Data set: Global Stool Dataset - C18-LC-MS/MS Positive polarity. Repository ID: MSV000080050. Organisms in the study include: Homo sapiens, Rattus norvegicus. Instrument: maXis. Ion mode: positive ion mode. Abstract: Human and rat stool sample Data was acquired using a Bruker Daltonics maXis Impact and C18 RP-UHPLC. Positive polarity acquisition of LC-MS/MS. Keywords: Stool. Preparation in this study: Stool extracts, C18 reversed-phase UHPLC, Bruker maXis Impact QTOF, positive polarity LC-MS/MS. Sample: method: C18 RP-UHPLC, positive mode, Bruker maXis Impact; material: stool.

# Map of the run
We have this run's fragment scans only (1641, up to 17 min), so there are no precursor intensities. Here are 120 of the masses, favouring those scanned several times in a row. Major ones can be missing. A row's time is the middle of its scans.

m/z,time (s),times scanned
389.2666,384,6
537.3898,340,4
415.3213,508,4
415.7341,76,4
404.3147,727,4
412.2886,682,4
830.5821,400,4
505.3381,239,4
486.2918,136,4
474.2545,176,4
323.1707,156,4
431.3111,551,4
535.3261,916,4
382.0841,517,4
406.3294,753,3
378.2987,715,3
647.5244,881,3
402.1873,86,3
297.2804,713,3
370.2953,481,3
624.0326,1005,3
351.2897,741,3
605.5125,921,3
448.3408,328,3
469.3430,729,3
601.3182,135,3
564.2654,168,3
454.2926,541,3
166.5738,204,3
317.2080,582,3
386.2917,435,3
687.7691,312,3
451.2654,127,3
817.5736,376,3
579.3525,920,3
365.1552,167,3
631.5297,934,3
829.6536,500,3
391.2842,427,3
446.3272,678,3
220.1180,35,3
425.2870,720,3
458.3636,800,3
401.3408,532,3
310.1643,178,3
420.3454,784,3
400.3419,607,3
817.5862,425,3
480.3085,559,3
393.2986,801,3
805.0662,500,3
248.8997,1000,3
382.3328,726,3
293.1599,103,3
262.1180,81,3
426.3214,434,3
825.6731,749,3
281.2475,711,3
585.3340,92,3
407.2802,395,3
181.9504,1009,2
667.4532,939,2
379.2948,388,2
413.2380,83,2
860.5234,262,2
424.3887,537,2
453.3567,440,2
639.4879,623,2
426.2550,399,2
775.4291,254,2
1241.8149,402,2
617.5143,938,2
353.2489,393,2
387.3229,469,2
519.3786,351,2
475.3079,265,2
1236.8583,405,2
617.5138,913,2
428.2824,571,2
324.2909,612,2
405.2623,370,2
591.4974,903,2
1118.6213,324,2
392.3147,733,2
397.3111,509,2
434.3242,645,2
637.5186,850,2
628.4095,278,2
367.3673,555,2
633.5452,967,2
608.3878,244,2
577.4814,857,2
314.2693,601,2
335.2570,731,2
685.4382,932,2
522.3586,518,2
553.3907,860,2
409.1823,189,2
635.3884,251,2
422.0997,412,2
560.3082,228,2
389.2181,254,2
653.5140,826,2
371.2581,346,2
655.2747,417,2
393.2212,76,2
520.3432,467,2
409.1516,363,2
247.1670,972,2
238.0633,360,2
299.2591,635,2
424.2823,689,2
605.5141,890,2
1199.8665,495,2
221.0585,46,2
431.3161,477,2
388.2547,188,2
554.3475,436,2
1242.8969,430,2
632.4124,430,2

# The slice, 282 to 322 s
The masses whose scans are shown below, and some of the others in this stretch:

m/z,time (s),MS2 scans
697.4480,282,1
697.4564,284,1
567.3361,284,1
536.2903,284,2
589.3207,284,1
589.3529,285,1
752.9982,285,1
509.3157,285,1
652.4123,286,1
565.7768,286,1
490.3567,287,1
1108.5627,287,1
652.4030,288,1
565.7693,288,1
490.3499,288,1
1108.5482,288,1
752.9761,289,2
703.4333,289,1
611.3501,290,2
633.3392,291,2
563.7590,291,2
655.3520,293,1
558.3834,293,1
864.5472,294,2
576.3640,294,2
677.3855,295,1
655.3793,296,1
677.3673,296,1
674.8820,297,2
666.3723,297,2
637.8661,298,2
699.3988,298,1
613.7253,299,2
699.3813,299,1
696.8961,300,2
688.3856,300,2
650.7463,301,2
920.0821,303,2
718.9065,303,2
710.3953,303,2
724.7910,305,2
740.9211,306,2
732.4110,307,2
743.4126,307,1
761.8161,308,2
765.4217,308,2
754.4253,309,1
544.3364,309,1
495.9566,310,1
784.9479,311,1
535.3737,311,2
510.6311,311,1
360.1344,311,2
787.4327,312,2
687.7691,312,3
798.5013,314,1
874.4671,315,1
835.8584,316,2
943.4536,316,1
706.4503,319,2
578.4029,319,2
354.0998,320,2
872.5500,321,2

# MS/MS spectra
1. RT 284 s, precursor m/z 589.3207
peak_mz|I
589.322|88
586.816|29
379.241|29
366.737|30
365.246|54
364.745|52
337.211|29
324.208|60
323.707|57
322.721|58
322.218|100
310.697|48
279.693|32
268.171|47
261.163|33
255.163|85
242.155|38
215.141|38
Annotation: No confident match or formula.

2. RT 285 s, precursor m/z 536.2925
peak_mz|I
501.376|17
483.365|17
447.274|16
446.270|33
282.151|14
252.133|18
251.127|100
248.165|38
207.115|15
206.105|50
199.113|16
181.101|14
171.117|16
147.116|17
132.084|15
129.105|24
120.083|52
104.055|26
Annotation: Low-mass fragments fit 171.117 C13H15+.

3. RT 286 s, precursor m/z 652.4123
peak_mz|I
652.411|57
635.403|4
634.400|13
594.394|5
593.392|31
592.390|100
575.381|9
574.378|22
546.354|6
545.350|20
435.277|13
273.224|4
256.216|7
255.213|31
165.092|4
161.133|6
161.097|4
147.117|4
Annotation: Ion C35H58NO10+, likely [M+H]+ of C35H57NO10; structure open.

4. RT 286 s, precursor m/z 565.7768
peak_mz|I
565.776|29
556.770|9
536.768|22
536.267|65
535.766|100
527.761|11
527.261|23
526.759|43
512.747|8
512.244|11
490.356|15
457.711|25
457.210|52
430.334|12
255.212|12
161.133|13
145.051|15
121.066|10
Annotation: Neutral losses: CH2O to 535.766. Low-mass fragments fit 161.133 C12H17+, 121.066 C8H9O+.

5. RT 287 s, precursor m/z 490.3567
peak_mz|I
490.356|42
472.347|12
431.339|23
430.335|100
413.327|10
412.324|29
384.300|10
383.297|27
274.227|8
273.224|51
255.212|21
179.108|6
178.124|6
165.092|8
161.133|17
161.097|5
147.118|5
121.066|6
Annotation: Tentative composition C29H48NO5+. A better scan would help confirm this. Estimated probability 0.86.
Annotated peaks: 121.066 C8H9O+; 147.118 C11H15+; 161.097 C11H13O+; 161.133 C12H17+; 165.092 C10H13O2+; 179.108 C11H15O2+; 255.212 C19H27+; 383.297 C26H39O2+ loss of C3H9NO3; 412.324 C27H42NO2+ loss of C2H6O3; 430.335 C27H44NO3+ loss of C2H4O2; 490.356 C29H48NO5+ (precursor)
Possible structures for C29H47NO5 [M+H]+ (probability): CC(=O)OC1CC2C3CCC4C(=O)C(O)CCC4(C)C3CCC2(C)C1C(C)C1NCC(C)CC1O, p=0.07; CC(=O)OC1CC(CO)CNC12OC1CC3C4CCC5CC(O)CCC5(C)C4CCC3(C)C1C2C (in silico), p=0.03; something else, p=0.90

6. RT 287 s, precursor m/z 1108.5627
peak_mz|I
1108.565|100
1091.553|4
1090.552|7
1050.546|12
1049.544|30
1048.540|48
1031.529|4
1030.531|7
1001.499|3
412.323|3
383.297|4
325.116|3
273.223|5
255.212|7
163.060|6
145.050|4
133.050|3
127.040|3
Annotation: Neutral losses: H2O to 1090.552, C2H4O2 to 1048.540.

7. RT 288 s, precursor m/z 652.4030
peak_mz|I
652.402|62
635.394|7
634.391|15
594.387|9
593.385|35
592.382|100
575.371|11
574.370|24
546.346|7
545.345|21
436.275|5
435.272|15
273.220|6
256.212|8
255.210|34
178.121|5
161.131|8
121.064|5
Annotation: Ion C35H58NO10+, likely [M+H]+ of C35H57NO10; structure open. Estimated probability 0.87.
Annotated peaks: 121.064 C8H9O+; 161.131 C12H17+; 178.121 C11H16NO+; 255.210 C19H27+; 273.220 C19H29O+; 435.272 C25H39O6+; 545.345 C32H49O7+ loss of C3H9NO3; 574.370 C33H52NO7+ loss of C2H6O3; 592.382 C33H54NO8+ loss of C2H4O2; 634.391 C35H56NO9+ loss of H2O; 652.402 C35H58NO10+ (precursor)
Possible structures for C35H57NO10 [M+H]+ (probability): CC(=O)OC1CC(CO)CNC12OC1CC3C4CCC5CC(OC6OC(CO)C(O)C(O)C6O)CCC5(C)C4CCC3(C)C1C2C (in silico), p=0.21; something else, p=0.79

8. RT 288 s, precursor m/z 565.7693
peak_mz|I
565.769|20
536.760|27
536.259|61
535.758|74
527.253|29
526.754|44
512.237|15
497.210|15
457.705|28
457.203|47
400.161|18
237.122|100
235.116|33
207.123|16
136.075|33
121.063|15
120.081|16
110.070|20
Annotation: Neutral losses: CH2O to 535.758. Low-mass fragments fit 120.081 C8H10N+.

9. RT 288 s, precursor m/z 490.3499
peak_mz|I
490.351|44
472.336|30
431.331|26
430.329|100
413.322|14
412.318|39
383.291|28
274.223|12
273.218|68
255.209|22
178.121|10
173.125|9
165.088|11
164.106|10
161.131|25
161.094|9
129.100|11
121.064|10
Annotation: Tentative composition C29H48NO5+. A better scan would help confirm this. Estimated probability 0.88.
Annotated peaks: 121.064 C8H9O+; 161.131 C12H17+; 164.106 C10H14NO+; 178.121 C11H16NO+; 255.209 C19H27+; 383.291 C26H39O2+ loss of C3H9NO3; 430.329 C27H44NO3+ loss of C2H4O2; 490.351 C29H48NO5+ (precursor)
Possible structures for C29H47NO5 [M+H]+ (probability): CC(=O)OC1CC2C3CCC4C(=O)C(O)CCC4(C)C3CCC2(C)C1C(C)C1NCC(C)CC1O, p=0.07; CC(=O)OC1CC(CO)CNC12OC1CC3C4CCC5CC(O)CCC5(C)C4CCC3(C)C1C2C (in silico), p=0.03; something else, p=0.90

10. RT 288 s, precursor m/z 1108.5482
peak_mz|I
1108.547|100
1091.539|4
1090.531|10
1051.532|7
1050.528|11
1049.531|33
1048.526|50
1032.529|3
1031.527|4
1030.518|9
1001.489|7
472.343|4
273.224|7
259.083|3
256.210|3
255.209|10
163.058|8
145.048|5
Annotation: [M+H]+ of C52H85NO24; a weak lead is CC(=O)OC1C(C)CNC2C(C)C3C(CC4C5CCC6CC(OC7OC(CO)C(OC8OC(CO)C(O)C(OC9OCC(O)C(O)C9O)C8OC8OC(CO)C(O)C(O)C8O)C(O)C7O)CCC6(C)C5CCC43C)OC21O or something close to it. A better scan would help confirm this. Estimated probability 0.67.
Annotated peaks: 145.048 C6H9O4+; 255.209 C19H27+; 259.083 C11H15O7+; 472.343 C29H46NO4+; 1001.489 C49H77O21+ loss of C3H9NO3; 1030.518 C50H80NO21+ loss of C2H6O3; 1031.527 C47H83O24+ loss of C5H3N; 1048.526 C50H82NO22+ loss of C2H4O2; 1051.532 C50H83O23+ loss of C2H3NO; 1090.531 C52H84NO23+ loss of H2O; 1108.547 C52H86NO24+ (precursor)
Possible structures for C52H85NO24 [M+H]+ (probability): CC(=O)OC1C(C)CNC2C(C)C3C(CC4C5CCC6CC(OC7OC(CO)C(OC8OC(CO)C(O)C(OC9OCC(O)C(O)C9O)C8OC8OC(CO)C(O)C(O)C8O)C(O)C7O)CCC6(C)C5CCC43C)OC21O, p=0.14; CC(=O)OC1CC(CO)CNC12OC1CC3C4CCC5CC(OC6OC(CO)C(OC7OC(CO)C(O)C(OC8OCC(O)C(O)C8O)C7OC7OC(CO)C(O)C(O)C7O)C(O)C6O)CCC5(C)C4CCC3(C)C1C2C (in silico), p=0.04; something else, p=0.82

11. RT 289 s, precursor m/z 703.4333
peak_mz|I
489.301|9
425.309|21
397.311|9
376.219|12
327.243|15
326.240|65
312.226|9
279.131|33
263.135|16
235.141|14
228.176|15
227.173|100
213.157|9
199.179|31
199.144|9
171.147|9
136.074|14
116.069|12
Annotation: Ion C36H59N6O8+, likely [M+H]+ of C36H58N6O8; structure open. Estimated probability 0.99.
Annotated peaks: 199.144 C10H19N2O2+; 263.135 C9H19N4O5+; 279.131 C9H19N4O6+; 376.219 C15H30N5O6+; 489.301 C21H41N6O7+
Possible structures for C36H58N6O8 [M+H]+ (probability): CC(C)CC(N)C(=O)NC(CC(C)C)C(=O)NC(C(=O)NC(C(=O)NC(Cc1ccc(O)cc1)C(=O)N1CCCC1C(=O)O)C(C)C)C(C)C (in silico), p=0.11; something else, p=0.89

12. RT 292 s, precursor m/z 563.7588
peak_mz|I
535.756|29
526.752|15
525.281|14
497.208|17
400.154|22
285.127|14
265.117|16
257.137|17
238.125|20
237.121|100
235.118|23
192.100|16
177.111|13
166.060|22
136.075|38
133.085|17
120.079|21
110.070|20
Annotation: Not annotated.

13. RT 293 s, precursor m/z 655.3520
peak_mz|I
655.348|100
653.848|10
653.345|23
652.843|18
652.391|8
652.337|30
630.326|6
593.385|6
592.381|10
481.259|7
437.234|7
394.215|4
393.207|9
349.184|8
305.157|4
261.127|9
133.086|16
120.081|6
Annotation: Low-mass fragments fit 120.081 C8H10N+.

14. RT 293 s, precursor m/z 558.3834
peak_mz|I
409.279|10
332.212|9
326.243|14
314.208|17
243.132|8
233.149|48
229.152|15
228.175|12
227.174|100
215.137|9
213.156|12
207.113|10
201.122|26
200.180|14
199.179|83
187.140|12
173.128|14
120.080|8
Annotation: Ion C27H52N5O7+, likely [M+H]+ of C27H51N5O7; structure open. Estimated probability 0.96.
Annotated peaks: 120.080 C8H10N+; 173.128 C8H17N2O2+; 207.113 C11H15N2O2+; 227.174 C12H23N2O2+; 233.149 C10H21N2O4+; 314.208 C15H28N3O4+; 326.243 C17H32N3O3+; 409.279 C21H37N4O4+ loss of C6H15NO3

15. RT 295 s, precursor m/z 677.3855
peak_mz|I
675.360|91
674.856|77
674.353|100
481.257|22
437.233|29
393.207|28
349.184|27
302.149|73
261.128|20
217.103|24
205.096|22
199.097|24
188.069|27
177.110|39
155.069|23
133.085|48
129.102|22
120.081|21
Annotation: Low-mass fragments fit 120.081 C8H10N+.

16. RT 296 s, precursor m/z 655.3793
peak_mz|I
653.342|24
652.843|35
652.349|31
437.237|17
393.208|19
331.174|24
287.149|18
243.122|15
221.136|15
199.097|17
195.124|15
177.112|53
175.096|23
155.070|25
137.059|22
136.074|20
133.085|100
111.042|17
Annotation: No confident match or formula.

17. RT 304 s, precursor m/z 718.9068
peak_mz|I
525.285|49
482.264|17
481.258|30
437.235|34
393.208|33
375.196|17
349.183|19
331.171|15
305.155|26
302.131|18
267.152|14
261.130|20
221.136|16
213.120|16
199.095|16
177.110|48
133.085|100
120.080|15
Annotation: No confident match or formula.

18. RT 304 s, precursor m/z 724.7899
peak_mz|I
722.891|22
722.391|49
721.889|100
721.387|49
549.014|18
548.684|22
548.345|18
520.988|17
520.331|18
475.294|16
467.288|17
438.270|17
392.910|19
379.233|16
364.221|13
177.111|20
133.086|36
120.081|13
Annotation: Low-mass fragments fit 120.081 C8H10N+.

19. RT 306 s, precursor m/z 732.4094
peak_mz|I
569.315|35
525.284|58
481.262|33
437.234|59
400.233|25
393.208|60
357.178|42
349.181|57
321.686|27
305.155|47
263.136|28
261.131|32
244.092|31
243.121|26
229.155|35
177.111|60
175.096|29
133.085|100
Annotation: Tentative formulas, best first: C43H58NO9+ 0.09.

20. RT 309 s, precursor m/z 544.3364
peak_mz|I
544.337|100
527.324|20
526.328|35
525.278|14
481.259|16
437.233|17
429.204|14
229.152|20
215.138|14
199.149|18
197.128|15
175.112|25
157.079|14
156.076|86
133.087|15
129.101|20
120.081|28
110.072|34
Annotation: Tentative composition C30H46N3O6+. A better scan would help confirm this. Estimated probability 0.78.
Annotated peaks: 110.072 C5H8N3+; 120.081 C8H10N+; 129.101 C6H13N2O+; 156.076 C6H10N3O2+; 175.112 C12H15O+; 197.128 C10H17N2O2+; 199.149 C15H19+; 215.138 C10H19N2O3+; 429.204 C23H29N2O6+ loss of C7H17N; 437.233 C27H33O5+; 526.328 C30H44N3O5+ loss of H2O; 544.337 C30H46N3O6+ (precursor)

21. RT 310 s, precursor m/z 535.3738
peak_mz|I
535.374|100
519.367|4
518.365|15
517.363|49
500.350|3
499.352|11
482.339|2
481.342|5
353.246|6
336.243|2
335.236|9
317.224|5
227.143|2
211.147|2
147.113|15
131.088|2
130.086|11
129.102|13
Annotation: Ion C30H51N2O6+, likely [M+H]+ of C30H50N2O6; structure open. Estimated probability 0.95.
Annotated peaks: 129.102 C6H13N2O+; 130.086 C6H12NO2+; 147.113 C6H15N2O2+; 211.147 C16H19+; 227.143 C16H19O+; 317.224 C19H29N2O2+; 481.342 C30H45N2O3+ loss of 3 H2O; 499.352 C30H47N2O4+ loss of 2 H2O; 517.363 C30H49N2O5+ loss of H2O; 535.374 C30H51N2O6+ (precursor)
Possible structures for C30H50N2O6 [M+H]+ (probability): CC(CCC(=O)NC(CCCCN)C(=O)O)C1CCC2C3C(=O)CC4CC(O)CCC4(C)C3CC(O)C12C (in silico), p=0.18; something else, p=0.82

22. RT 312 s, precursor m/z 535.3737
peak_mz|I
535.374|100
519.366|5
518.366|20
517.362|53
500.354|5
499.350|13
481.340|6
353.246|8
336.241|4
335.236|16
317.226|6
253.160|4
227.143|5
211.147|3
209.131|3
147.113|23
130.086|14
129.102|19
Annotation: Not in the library, but it fragments like Lys-DCA (CC(CCC(=O)NC(CCCCN)C(=O)O)C1CCC2C3CCC4CC(O)CCC4(C)C3CC(O)C12C) offset by +13.9793 = +O -H2. Ion C30H51N2O6+, neutral C30H50N2O6. Most simply CH2 oxidized to a carbonyl, position undetermined. The scaffold is a hypothesis.
Annotated peaks: 129.102 C6H13N2O+; 130.086 C6H12NO2+; 147.113 C6H15N2O2+; 211.147 C16H19+; 227.143 C16H19O+; 253.160 C18H21O+; 481.340 C30H45N2O3+ loss of 3 H2O; 499.350 C30H47N2O4+ loss of 2 H2O; 517.362 C30H49N2O5+ loss of H2O; 535.374 C30H51N2O6+ (precursor)

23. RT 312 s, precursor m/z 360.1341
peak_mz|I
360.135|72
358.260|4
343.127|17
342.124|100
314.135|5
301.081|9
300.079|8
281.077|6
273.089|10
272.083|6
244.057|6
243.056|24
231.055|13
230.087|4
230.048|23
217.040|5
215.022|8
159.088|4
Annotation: [M+H]+ of C18H18FN3O4; a weak lead is O=CN1CCN(c2cc3c(cc2F)c(=O)c(C(=O)O)cn3C2CC2)CC1 or something close to it. Estimated probability 0.52.
Annotated peaks: 217.040 C11H6FN2O2+ loss of C7H13NO2; 273.089 C14H13N2O4+ loss of C4H6FN; 300.079 C15H11FN3O3+ loss of C3H8O; 342.124 C18H17FN3O3+ loss of H2O; 360.135 C18H19FN3O4+ (precursor)
Possible structures for C18H18FN3O4 [M+H]+ (probability): O=CN1CCN(c2cc3c(cc2F)c(=O)c(C(=O)O)cn3C2CC2)CC1, p=0.27; CN1CCN(c2cc3c(cc2F)c(=O)c(C(=O)O)cn3C2CC2)CC1=O, p=0.24; O=C1CCN(c2cc3c(cc2F)c(=O)c(C(=O)O)cn3C2CC2)CCN1, p=0.09; something else, p=0.40

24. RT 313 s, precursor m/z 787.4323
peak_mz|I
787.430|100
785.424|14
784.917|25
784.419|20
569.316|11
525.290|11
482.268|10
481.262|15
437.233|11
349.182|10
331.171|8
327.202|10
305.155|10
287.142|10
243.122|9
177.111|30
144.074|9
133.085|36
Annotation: Tentative composition C36H67O18+. Estimated probability 0.54.
Annotated peaks: 133.085 C6H13O3+; 177.111 C8H17O4+; 243.122 C12H19O5+; 287.142 C21H19O+; 305.155 C21H21O2+; 327.202 C14H31O8+; 331.171 C23H23O2+; 481.262 C22H41O11+; 525.290 C24H45O12+; 569.316 C26H49O13+
Possible structures for C36H66O18 [M+H]+ (probability): C=CC(=O)OCCOCCOCCOCCOCCOCCOCCOCCOCCOCCOCCOCCOCCOCCOCCOC(=O)C=C, p=0.21; something else, p=0.79

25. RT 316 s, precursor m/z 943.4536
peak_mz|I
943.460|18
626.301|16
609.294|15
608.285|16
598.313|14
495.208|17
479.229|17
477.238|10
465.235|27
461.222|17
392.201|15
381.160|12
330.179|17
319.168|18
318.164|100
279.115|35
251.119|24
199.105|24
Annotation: Tentative composition C45H67N8O12S+. Estimated probability 0.62.

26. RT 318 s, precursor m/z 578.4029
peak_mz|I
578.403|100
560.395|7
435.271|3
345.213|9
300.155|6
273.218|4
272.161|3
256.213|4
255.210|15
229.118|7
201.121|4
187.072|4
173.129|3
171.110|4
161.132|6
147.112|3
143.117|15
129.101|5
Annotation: Tentative composition C33H56NO7+. A better scan would help confirm this.

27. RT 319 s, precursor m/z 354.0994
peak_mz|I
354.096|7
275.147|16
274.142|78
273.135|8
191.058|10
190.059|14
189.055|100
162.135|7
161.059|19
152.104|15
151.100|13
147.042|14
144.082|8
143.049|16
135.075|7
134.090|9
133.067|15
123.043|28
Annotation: Ion C16H20NO6S+, likely [M+H]+ of C16H19NO6S; structure open. Estimated probability 0.95.
Annotated peaks: 123.043 C7H7O2+; 133.067 C6H13OS+; 143.049 C10H7O+; 144.082 C10H10N+; 147.042 C9H7O2+; 161.059 C10H9O2+ loss of C6H11NO4S; 189.055 C11H9O3+ loss of C5H11NO3S; 274.142 C16H20NO3+ loss of SO3; 354.096 C16H20NO6S+ (precursor)
Possible structures for C16H19NO6S [M+H]+ (probability): O=C(C=CC=Cc1ccc(O)c(OS(=O)(=O)O)c1)N1CCCCC1 (in silico), p=0.08; O=C(C=CC=Cc1ccc(OS(=O)(=O)O)c(O)c1)N1CCCCC1 (in silico), p=0.07; something else, p=0.85

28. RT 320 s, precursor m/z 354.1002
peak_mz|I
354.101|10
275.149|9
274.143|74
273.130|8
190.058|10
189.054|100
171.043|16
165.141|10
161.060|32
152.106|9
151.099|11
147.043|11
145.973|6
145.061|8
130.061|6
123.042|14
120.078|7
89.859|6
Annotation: Ion C16H20NO6S+, likely [M+H]+ of C16H19NO6S; structure open. Estimated probability 0.94.
Annotated peaks: 147.043 C9H7O2+; 152.106 C9H14NO+; 161.060 C10H9O2+ loss of C6H11NO4S; 171.043 C11H7O2+ loss of C5H13NO4S; 189.054 C11H9O3+ loss of C5H11NO3S; 274.143 C16H20NO3+ loss of SO3; 354.101 C16H20NO6S+ (precursor)
Possible structures for C16H19NO6S [M+H]+ (probability): O=C(C=CC=Cc1ccc(O)c(OS(=O)(=O)O)c1)N1CCCCC1 (in silico), p=0.08; O=C(C=CC=Cc1ccc(OS(=O)(=O)O)c(O)c1)N1CCCCC1 (in silico), p=0.07; something else, p=0.85

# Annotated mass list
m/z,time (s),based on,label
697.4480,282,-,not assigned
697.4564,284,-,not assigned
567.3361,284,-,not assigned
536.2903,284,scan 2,not assigned
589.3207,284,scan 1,not assigned
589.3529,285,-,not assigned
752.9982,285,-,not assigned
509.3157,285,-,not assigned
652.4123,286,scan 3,"probably C35H57NO10 [M+H]+, in a PEG-type series, so probably a contaminant"
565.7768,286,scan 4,not assigned
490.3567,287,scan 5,tentatively C29H48NO5+
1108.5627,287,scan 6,not assigned
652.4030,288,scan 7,probably C35H57NO10 [M+H]+
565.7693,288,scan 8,not assigned
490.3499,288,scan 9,tentatively C29H48NO5+
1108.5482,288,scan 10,"tentatively CC(=O)OC1C(C)CNC2C(C)C3C(CC4C5CCC6CC(OC7OC(CO)C(OC8OC(CO)C(O)C(OC9OCC(O)C(O)C9O)C8OC8OC(CO)C(O)C(O)C8O)C(O)C7O)CCC6(C)C5CCC43C)OC21O or an isomer, C52H85NO24 [M+H]+"
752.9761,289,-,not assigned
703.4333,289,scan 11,probably C36H58N6O8 [M+H]+
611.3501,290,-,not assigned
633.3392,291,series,"likely an ethoxylated polymer, one of a series with steps of C2H4O"
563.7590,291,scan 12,not assigned
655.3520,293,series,"likely an ethoxylated polymer, one of a series with steps of C2H4O"
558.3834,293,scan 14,probably C27H51N5O7 [M+H]+
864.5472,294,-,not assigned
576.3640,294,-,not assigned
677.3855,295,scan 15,not assigned
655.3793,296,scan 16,not assigned
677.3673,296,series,"likely an ethoxylated polymer, one of a series with steps of C2H4O"
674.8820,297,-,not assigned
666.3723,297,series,"likely an ethoxylated polymer, one of a series with steps of C2H4O"
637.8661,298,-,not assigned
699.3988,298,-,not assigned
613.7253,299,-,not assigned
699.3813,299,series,"likely an ethoxylated polymer, one of a series with steps of C2H4O"
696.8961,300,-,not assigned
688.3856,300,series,"likely an ethoxylated polymer, one of a series with steps of C2H4O"
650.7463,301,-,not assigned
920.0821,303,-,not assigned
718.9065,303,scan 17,not assigned
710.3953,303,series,"likely an ethoxylated polymer, one of a series with steps of C2H4O"
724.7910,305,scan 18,not assigned
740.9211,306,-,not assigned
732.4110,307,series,"likely an ethoxylated polymer, one of a series with steps of C2H4O"
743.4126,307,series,"likely an ethoxylated polymer, one of a series with steps of C2H4O"
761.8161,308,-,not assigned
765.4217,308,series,"likely an ethoxylated polymer, one of a series with steps of C2H4O"
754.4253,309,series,"likely an ethoxylated polymer, one of a series with steps of C2H4O"
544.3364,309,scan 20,tentatively C30H46N3O6+
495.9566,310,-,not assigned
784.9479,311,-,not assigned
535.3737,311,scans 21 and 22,probably C30H50N2O6 [M+H]+
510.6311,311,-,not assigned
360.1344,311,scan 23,"tentatively O=CN1CCN(c2cc3c(cc2F)c(=O)c(C(=O)O)cn3C2CC2)CC1 or an isomer, C18H18FN3O4 [M+H]+"
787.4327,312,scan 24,"tentatively C36H67O18+, in a PEG-type series, so probably a contaminant"
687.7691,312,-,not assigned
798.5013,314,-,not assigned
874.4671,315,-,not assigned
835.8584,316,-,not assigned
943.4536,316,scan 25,tentatively C45H67N8O12S+
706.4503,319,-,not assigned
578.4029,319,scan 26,tentatively C33H56NO7+
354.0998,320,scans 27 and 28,probably C16H19NO6S [M+H]+
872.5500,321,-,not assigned